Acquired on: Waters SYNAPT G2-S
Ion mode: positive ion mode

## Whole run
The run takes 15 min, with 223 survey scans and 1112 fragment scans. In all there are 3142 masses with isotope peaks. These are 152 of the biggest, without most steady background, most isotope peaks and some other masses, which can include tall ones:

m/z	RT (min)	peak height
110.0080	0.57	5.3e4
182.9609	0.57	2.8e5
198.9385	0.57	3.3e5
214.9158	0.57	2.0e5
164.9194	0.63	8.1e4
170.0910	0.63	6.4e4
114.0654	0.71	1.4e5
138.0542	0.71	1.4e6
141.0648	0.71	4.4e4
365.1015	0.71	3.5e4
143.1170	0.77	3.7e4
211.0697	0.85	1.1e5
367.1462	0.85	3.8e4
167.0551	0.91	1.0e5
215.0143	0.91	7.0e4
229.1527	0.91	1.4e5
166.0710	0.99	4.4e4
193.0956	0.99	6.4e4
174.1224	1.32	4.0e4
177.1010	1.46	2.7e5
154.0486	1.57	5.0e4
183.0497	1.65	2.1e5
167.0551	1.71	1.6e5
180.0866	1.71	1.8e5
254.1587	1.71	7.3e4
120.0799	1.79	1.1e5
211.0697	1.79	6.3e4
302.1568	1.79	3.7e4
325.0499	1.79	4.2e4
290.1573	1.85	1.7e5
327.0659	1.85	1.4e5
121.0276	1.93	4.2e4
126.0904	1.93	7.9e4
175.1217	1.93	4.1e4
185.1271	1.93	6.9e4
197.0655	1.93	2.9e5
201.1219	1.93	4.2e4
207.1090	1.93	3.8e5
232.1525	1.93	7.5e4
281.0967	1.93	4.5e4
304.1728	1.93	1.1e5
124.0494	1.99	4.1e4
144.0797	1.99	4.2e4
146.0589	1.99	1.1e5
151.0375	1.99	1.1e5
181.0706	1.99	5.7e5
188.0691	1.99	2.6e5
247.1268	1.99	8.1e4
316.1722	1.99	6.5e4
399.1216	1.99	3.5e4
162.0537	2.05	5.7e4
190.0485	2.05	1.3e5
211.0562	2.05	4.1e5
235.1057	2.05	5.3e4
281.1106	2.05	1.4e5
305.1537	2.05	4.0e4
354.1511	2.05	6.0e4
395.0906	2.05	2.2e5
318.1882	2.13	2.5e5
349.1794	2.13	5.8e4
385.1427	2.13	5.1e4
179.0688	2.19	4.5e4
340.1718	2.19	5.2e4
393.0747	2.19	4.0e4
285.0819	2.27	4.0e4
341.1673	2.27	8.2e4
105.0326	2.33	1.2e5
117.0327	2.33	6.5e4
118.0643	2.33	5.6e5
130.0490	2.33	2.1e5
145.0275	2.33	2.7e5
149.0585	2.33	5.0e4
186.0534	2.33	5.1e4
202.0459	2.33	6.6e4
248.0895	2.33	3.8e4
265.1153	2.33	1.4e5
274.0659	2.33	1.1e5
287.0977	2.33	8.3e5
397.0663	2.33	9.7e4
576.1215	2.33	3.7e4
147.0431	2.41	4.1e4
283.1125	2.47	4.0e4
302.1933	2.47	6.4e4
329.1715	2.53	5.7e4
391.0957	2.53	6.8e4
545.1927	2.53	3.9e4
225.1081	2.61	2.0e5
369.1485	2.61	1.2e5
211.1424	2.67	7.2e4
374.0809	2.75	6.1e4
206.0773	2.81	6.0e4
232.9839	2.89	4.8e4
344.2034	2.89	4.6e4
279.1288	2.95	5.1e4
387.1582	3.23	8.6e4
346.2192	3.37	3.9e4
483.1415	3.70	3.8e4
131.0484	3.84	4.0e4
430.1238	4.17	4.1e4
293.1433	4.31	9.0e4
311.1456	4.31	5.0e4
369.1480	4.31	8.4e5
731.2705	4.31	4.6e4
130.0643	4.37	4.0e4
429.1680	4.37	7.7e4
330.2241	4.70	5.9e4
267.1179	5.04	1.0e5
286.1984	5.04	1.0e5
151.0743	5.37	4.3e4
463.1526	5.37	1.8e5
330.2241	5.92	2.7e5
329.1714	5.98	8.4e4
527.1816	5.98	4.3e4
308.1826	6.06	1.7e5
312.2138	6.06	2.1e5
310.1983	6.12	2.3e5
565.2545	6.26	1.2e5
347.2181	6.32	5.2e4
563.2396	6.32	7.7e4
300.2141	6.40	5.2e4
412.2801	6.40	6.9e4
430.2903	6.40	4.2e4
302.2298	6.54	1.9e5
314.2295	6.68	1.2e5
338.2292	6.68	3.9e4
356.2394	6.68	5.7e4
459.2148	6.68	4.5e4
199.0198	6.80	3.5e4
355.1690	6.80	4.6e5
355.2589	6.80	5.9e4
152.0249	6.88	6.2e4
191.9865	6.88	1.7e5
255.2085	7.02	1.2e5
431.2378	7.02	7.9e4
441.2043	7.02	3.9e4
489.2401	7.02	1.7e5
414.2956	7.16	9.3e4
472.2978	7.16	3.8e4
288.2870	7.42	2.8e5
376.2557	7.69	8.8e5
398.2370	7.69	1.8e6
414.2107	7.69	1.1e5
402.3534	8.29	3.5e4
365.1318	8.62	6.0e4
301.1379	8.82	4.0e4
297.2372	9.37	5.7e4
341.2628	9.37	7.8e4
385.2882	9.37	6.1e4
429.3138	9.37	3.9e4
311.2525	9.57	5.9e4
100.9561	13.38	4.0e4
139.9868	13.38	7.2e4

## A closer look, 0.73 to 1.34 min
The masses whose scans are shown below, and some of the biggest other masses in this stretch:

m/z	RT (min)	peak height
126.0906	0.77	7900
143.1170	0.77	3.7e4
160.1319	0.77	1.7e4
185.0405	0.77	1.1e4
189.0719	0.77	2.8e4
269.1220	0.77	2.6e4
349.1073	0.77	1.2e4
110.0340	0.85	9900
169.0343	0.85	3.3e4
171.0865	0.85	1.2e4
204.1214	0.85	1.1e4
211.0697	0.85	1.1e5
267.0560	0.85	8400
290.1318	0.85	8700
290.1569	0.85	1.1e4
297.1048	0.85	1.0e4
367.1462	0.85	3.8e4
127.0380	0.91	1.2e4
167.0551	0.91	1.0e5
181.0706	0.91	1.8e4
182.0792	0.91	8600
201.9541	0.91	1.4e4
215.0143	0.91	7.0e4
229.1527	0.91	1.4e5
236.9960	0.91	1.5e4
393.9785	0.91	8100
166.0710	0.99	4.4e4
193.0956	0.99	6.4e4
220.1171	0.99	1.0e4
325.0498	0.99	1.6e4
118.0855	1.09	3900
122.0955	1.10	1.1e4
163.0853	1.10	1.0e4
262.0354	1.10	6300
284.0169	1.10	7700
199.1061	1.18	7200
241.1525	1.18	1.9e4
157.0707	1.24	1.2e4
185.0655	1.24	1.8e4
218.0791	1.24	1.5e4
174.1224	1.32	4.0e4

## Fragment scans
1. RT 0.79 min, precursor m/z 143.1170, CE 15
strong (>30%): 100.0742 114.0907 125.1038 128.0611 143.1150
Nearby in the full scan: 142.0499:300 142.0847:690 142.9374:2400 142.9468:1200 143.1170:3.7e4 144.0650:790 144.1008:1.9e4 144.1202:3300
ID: Ion formula probably C7H15N2O+. A better scan would help confirm this.

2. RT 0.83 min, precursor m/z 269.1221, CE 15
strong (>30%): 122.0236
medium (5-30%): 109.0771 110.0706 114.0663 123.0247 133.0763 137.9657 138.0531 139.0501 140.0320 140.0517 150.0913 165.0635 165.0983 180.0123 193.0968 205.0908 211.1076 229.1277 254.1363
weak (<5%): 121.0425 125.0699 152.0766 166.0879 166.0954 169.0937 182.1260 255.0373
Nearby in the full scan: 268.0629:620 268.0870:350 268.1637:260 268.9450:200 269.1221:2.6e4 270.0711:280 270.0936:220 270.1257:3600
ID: Tentatively N-Acetyl-L-carnosine, CC(=O)NCCC(=O)NC(Cc1cnc[nH]1)C(=O)O or a related isomer (C11H16N4O4, [M+H]+). A better scan would help confirm this.
Peak assignments: m/z 211.1076 C10H15N2O3+ (CH2N2O lost) | m/z 193.0968 C10H13N2O2+ (CH4N2O2 lost) | m/z 166.0879 C9H12NO2+ | m/z 165.0983 C4H13N4O3+ | m/z 150.0913 C9H12NO+ | m/z 139.0501 C6H7N2O2+ | m/z 133.0763 C8H9N2+ | m/z 125.0699 C6H9N2O+ | m/z 122.0236 C6H4NO2+ | m/z 114.0663 C4H8N3O+ | m/z 110.0706 C5H8N3+ | m/z 109.0771 C6H9N2+
Ranked candidates for C11H16N4O4 [M+H]+: N-Acetyl-L-carnosine, CC(=O)NCCC(=O)NC(Cc1cnc[nH]1)C(=O)O 0.21 | Histidylhydroxyproline, NC(Cc1c[nH]cn1)C(=O)N1CC(O)CC1C(=O)O 0.03 | not listed 0.76

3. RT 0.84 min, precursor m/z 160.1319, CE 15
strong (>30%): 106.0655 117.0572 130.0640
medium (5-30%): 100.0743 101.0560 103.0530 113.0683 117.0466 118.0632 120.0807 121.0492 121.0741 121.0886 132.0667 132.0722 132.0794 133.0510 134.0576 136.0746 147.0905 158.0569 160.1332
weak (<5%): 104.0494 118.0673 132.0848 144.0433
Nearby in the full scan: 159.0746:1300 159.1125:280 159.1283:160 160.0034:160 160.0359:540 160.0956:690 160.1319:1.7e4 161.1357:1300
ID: Ion formula probably C8H18NO2+. A better scan would help confirm this. Much of the strong signal is not assigned to this ion.

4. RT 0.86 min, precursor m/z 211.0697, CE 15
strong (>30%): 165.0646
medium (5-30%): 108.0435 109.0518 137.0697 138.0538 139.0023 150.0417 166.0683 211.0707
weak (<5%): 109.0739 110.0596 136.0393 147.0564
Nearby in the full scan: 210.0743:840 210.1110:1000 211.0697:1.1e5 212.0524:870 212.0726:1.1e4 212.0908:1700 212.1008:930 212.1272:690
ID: Tentatively 2-[(1-methyl-6-oxopyridine-3-carbonyl)amino]acetic acid, Cn1cc(C(=O)NCC(=O)O)ccc1=O (C9H10N2O4, [M+H]+). Class: Carboxylic acids and derivatives.
Peak assignments: m/z 211.0707 C9H11N2O4+ (precursor) | m/z 165.0646 C8H9N2O2+ (CH2O2 lost) | m/z 138.0538 C7H8NO2+ (C2H3NO2 lost) | m/z 137.0697 C7H9N2O+ (C2H2O3 lost) | m/z 108.0435 C6H6NO+
Ranked candidates for C9H10N2O4 [M+H]+: 2-[(1-methyl-6-oxopyridine-3-carbonyl)amino]acetic acid, Cn1cc(C(=O)NCC(=O)O)ccc1=O 0.64 | not listed 0.36

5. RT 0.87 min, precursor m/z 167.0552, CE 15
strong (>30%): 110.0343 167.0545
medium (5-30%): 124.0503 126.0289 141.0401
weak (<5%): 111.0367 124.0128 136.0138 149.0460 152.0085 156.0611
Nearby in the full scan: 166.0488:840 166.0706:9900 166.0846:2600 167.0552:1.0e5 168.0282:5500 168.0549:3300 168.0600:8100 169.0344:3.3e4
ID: Tentatively 1-Methylxanthine, Cn1c(=O)[nH]c2nc[nH]c2c1=O (C6H6N4O2, [M+H]+). Class: Imidazopyrimidines.
Peak assignments: m/z 167.0545 C6H7N4O2+ (precursor) | m/z 149.0460 C6H5N4O+ (H2O lost) | m/z 141.0401 C4H5N4O2+ (C2H2 lost) | m/z 126.0289 C4H4N3O2+ (C2H3N lost) | m/z 124.0503 C5H6N3O+ (HNCO lost) | m/z 110.0343 C4H4N3O+ (C2H3NO lost)
Ranked candidates for C6H6N4O2 [M+H]+: 1-Methylxanthine, Cn1c(=O)[nH]c2nc[nH]c2c1=O 0.64 | 3-imino-5-methylpyrrolo[3,4-c]pyrazole-4,6-diol, Cn1c(O)c2c(c1O)C(=N)N=N2 0.05 | not listed 0.31

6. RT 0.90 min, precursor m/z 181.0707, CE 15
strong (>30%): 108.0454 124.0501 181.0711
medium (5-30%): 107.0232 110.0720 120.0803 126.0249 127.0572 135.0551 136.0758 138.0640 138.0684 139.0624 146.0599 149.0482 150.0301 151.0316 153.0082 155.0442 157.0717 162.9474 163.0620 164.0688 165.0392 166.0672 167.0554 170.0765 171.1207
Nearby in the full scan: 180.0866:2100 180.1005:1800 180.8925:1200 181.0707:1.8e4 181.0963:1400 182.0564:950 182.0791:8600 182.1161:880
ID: The ion is C7H9N4O2+. A better scan would help confirm this.
Peak assignments: m/z 181.0711 C7H9N4O2+ (precursor) | m/z 167.0554 C6H7N4O2+ (CH2 lost) | m/z 163.0620 C7H7N4O+ (H2O lost) | m/z 150.0301 C6H4N3O2+ (CH5N lost) | m/z 139.0624 C5H7N4O+ (C2H2O lost) | m/z 124.0501 C5H6N3O+ (C2H3NO lost) | m/z 110.0720 C5H8N3+ (C2HNO2 lost) | m/z 108.0454 C6H6NO+ (CH3N3O lost) | m/z 107.0232 C5H3N2O+ (C2H6N2O lost)

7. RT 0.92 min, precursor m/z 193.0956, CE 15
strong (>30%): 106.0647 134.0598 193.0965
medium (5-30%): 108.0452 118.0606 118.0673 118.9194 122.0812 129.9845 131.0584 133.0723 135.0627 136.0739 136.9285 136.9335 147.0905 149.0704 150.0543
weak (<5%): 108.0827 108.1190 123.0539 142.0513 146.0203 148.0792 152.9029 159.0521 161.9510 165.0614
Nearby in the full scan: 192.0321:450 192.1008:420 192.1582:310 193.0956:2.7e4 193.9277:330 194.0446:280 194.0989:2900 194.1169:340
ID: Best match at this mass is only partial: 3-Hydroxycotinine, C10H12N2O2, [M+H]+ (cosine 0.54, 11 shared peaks). Formula candidates: C10H13N2O2+ 0.31. Neutral losses: CH2O2 to 147.0905. Fragments with one fitting formula: 122.0812 C4H12NO3+.

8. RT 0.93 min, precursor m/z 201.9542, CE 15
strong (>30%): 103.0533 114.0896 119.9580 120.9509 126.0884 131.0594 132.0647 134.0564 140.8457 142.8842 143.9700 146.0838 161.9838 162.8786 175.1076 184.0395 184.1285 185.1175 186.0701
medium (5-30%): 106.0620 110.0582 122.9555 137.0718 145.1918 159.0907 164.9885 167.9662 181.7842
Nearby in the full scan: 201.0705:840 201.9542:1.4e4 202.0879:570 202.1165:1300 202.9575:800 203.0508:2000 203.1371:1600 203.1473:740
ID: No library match. No confident formula. Neutral losses: H2S to 167.9662.

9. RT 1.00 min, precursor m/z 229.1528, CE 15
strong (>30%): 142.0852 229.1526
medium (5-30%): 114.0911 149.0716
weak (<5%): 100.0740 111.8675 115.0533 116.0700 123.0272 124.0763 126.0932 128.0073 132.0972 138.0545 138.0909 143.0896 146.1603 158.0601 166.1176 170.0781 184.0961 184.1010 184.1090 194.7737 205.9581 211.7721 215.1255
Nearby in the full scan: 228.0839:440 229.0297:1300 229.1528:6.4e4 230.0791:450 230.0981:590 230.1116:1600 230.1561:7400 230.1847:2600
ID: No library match. Formula candidates: C11H21N2O3+ 0.24.

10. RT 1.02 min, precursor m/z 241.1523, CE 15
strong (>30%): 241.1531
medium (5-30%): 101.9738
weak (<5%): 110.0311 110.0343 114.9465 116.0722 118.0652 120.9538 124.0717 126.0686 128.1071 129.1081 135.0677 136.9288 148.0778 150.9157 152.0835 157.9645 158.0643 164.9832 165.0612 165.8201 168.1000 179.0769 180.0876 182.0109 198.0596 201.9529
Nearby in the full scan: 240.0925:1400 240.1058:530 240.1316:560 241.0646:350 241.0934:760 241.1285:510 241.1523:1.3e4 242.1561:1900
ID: Ion formula probably C12H21N2O3+. A better scan would help confirm this.

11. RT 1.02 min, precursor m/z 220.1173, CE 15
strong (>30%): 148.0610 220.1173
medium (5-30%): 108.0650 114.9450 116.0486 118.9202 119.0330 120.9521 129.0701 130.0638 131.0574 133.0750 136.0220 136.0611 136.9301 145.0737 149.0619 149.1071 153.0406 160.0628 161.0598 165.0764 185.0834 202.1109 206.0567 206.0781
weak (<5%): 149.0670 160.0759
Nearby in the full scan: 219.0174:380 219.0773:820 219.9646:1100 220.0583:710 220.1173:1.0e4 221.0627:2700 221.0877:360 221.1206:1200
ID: Tentatively Zeatin, CC(=CCNc1nc[nH]c2ncnc1-2)CO or a related isomer (C10H13N5O, [M+H]+). Class: Imidazopyrimidines. A better scan would help confirm this.
Peak assignments: m/z 220.1173 C10H14N5O+ (precursor) | m/z 185.0834 C10H9N4+ (H2O + NH3 lost) | m/z 165.0764 C7H9N4O+ (C3H5N lost) | m/z 160.0628 C7H6N5+ (C3H8O lost) | m/z 149.1071 C9H13N2+ (CHN3O lost) | m/z 148.0610 C6H6N5+ (C4H8O lost) | m/z 136.0611 C5H6N5+ (C5H8O lost) | m/z 133.0750 C8H9N2+ (C2H5N3O lost) | m/z 116.0486 C8H6N+
Ranked candidates for C10H13N5O [M+H]+: Zeatin, CC(=CCNc1nc[nH]c2ncnc1-2)CO 0.47 | CC1(C)OC1CNc1ncnc2nc[nH]c12 (in silico) 0.06 | 3-ethyl-1-(7H-purin-6-yl)azetidin-3-ol, CCC1(O)CN(c2ncnc3nc[nH]c23)C1 0.03 | not listed 0.44

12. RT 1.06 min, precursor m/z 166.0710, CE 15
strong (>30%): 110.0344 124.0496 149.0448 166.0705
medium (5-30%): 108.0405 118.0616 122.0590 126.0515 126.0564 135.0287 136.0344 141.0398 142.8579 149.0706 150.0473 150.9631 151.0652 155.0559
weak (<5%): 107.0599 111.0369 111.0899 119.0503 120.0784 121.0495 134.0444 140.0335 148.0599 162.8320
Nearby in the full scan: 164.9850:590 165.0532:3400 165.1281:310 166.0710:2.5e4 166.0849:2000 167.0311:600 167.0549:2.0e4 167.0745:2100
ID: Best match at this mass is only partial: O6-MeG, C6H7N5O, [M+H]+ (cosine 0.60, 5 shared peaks). No confident formula. Neutral losses: NH3 to 149.0448.

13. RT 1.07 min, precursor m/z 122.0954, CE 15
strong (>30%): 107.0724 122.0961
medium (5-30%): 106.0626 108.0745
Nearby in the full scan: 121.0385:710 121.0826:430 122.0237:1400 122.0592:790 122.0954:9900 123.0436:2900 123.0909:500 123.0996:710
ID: Tentatively N,N-Dimethylaniline, CN(C)c1ccccc1 (C8H11N, [M+H]+). Class: Pyridines and derivatives.
Ranked candidates for C8H11N [M+H]+: N,N-Dimethylaniline, CN(C)c1ccccc1 0.57 | 2,4,6-Trimethylpyridine, Cc1cc(C)nc(C)c1 0.05 | not listed 0.38

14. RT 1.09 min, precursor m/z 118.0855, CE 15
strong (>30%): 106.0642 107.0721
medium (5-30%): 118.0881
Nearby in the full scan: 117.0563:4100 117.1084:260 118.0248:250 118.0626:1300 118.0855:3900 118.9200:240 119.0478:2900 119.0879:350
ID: Ion formula probably C5H12NO2+. A better scan would help confirm this. Much of the strong signal is not assigned to this ion.

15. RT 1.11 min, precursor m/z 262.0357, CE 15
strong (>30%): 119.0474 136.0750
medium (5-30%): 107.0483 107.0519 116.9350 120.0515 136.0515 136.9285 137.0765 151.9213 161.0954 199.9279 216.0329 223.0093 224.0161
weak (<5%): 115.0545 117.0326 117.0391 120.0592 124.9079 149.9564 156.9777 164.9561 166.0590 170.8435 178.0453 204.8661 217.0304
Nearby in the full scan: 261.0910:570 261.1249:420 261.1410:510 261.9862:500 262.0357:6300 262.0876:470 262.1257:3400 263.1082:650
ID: The ion is C9H12NO6S+. A better scan would help confirm this. The spectrum may be mixed.
Peak assignments: m/z 216.0329 C8H10NO4S+ (CH2O2 lost) | m/z 136.0750 C8H10NO+ | m/z 117.0326 C8H5O+ | m/z 115.0545 C9H7+ | m/z 107.0483 C7H7O+
Ranked candidates for C9H11NO6S [M+H]+: tyrosine O-sulfate, NC(Cc1ccc(OS(=O)(=O)O)cc1)C(=O)O 0.24 | N-sulfotyrosine, O=C(O)C(Cc1ccc(O)cc1)NS(=O)(=O)O 0.11 | 2-amino-3-(2-sulfooxyphenyl)propanoic acid, NC(Cc1ccccc1OS(=O)(=O)O)C(=O)O 0.08 | not listed 0.57

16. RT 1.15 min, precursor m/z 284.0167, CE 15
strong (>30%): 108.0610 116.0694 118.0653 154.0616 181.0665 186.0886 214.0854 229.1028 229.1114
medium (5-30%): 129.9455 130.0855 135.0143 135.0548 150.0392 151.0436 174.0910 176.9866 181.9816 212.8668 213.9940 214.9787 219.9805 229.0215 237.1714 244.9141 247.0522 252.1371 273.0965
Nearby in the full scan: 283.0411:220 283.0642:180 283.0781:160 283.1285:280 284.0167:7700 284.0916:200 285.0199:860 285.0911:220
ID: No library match. No confident formula. Fragments with one fitting formula: 116.0694 C5H10NO2+.

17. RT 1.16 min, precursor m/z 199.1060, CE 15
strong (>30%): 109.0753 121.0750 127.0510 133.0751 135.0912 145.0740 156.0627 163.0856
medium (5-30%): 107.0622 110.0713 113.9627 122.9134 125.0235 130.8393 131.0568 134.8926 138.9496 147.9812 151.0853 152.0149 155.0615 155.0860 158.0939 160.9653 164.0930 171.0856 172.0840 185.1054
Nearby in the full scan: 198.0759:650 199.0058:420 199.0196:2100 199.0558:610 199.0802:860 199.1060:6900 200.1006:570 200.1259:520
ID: Ion formula probably C9H15N2O3+. A better scan would help confirm this.
Peak assignments: m/z 163.0856 C9H11N2O+ (2 H2O lost) | m/z 135.0912 C8H11N2+ (CH2O2 + H2O lost) | m/z 133.0751 C8H9N2+ | m/z 127.0510 C5H7N2O2+ (C4H8O lost) | m/z 125.0235 C6H5O3+ (C3H10N2 lost) | m/z 121.0750 C7H9N2+ (C2H6O3 lost) | m/z 109.0753 C6H9N2+ (C3H6O3 lost)

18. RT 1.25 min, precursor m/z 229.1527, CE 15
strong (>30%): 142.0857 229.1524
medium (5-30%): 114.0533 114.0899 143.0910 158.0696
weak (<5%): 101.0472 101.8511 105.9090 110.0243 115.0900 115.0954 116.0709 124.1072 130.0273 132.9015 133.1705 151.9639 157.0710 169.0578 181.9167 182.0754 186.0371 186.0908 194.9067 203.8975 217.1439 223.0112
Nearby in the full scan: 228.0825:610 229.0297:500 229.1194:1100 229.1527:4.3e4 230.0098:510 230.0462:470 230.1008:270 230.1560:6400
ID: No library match. Formula candidates: C11H21N2O3+ 0.10.

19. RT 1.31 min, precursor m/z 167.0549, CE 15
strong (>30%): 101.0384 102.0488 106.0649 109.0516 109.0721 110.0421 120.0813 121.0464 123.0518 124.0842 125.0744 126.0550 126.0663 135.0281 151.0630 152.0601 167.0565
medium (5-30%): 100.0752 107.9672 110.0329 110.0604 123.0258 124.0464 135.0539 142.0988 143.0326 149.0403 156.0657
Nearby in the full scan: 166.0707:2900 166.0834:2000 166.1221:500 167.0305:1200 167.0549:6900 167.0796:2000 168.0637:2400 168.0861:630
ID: Ion formula probably C6H7N4O2+. A better scan would help confirm this. Much of the strong signal is not assigned to this ion.

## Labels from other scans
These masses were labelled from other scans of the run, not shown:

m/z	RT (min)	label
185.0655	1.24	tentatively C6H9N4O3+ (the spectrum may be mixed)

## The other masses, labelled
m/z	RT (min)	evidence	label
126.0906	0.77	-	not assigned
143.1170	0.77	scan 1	tentatively C7H15N2O+
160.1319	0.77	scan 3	tentatively C8H18NO2+ (the spectrum may be mixed)
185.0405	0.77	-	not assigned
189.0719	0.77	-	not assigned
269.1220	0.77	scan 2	tentatively N-Acetyl-L-carnosine or an isomer, C11H16N4O4 [M+H]+
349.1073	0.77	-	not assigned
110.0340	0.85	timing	probably an in-source fragment of the molecule that gives 167.0551 (tentatively 1-Methylxanthine)
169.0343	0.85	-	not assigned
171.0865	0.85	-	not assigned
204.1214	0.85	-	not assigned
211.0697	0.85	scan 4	tentatively 2-[(1-methyl-6-oxopyridine-3-carbonyl)amino]acetic acid, C9H10N2O4 [M+H]+
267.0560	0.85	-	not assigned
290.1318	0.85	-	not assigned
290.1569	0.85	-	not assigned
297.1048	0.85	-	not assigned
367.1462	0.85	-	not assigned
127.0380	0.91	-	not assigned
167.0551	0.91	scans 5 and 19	tentatively 1-Methylxanthine, C6H6N4O2 [M+H]+
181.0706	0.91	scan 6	probably C7H9N4O2+
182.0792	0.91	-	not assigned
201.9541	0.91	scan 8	not assigned
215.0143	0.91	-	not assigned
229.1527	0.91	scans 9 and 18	not assigned
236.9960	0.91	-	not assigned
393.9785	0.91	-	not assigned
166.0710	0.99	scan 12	not assigned
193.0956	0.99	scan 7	not assigned
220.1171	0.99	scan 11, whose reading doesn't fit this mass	not assigned
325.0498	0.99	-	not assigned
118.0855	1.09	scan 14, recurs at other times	tentatively C5H12NO2+ (the spectrum may be mixed) (perhaps background, or a peak's tail)
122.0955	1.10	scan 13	tentatively N,N-Dimethylaniline, C8H11N [M+H]+, usually a lab contaminant
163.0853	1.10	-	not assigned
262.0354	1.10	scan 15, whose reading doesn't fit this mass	not assigned
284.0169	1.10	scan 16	not assigned
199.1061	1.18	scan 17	tentatively C9H15N2O3+
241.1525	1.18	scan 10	tentatively C12H21N2O3+
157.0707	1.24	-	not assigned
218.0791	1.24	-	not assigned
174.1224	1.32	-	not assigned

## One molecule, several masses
- At 0.91 min, 2 masses probably come from one molecule, tentatively 1-Methylxanthine (C6H6N4O2): 167.0551 [M+H]+ and 110.0340 fragment.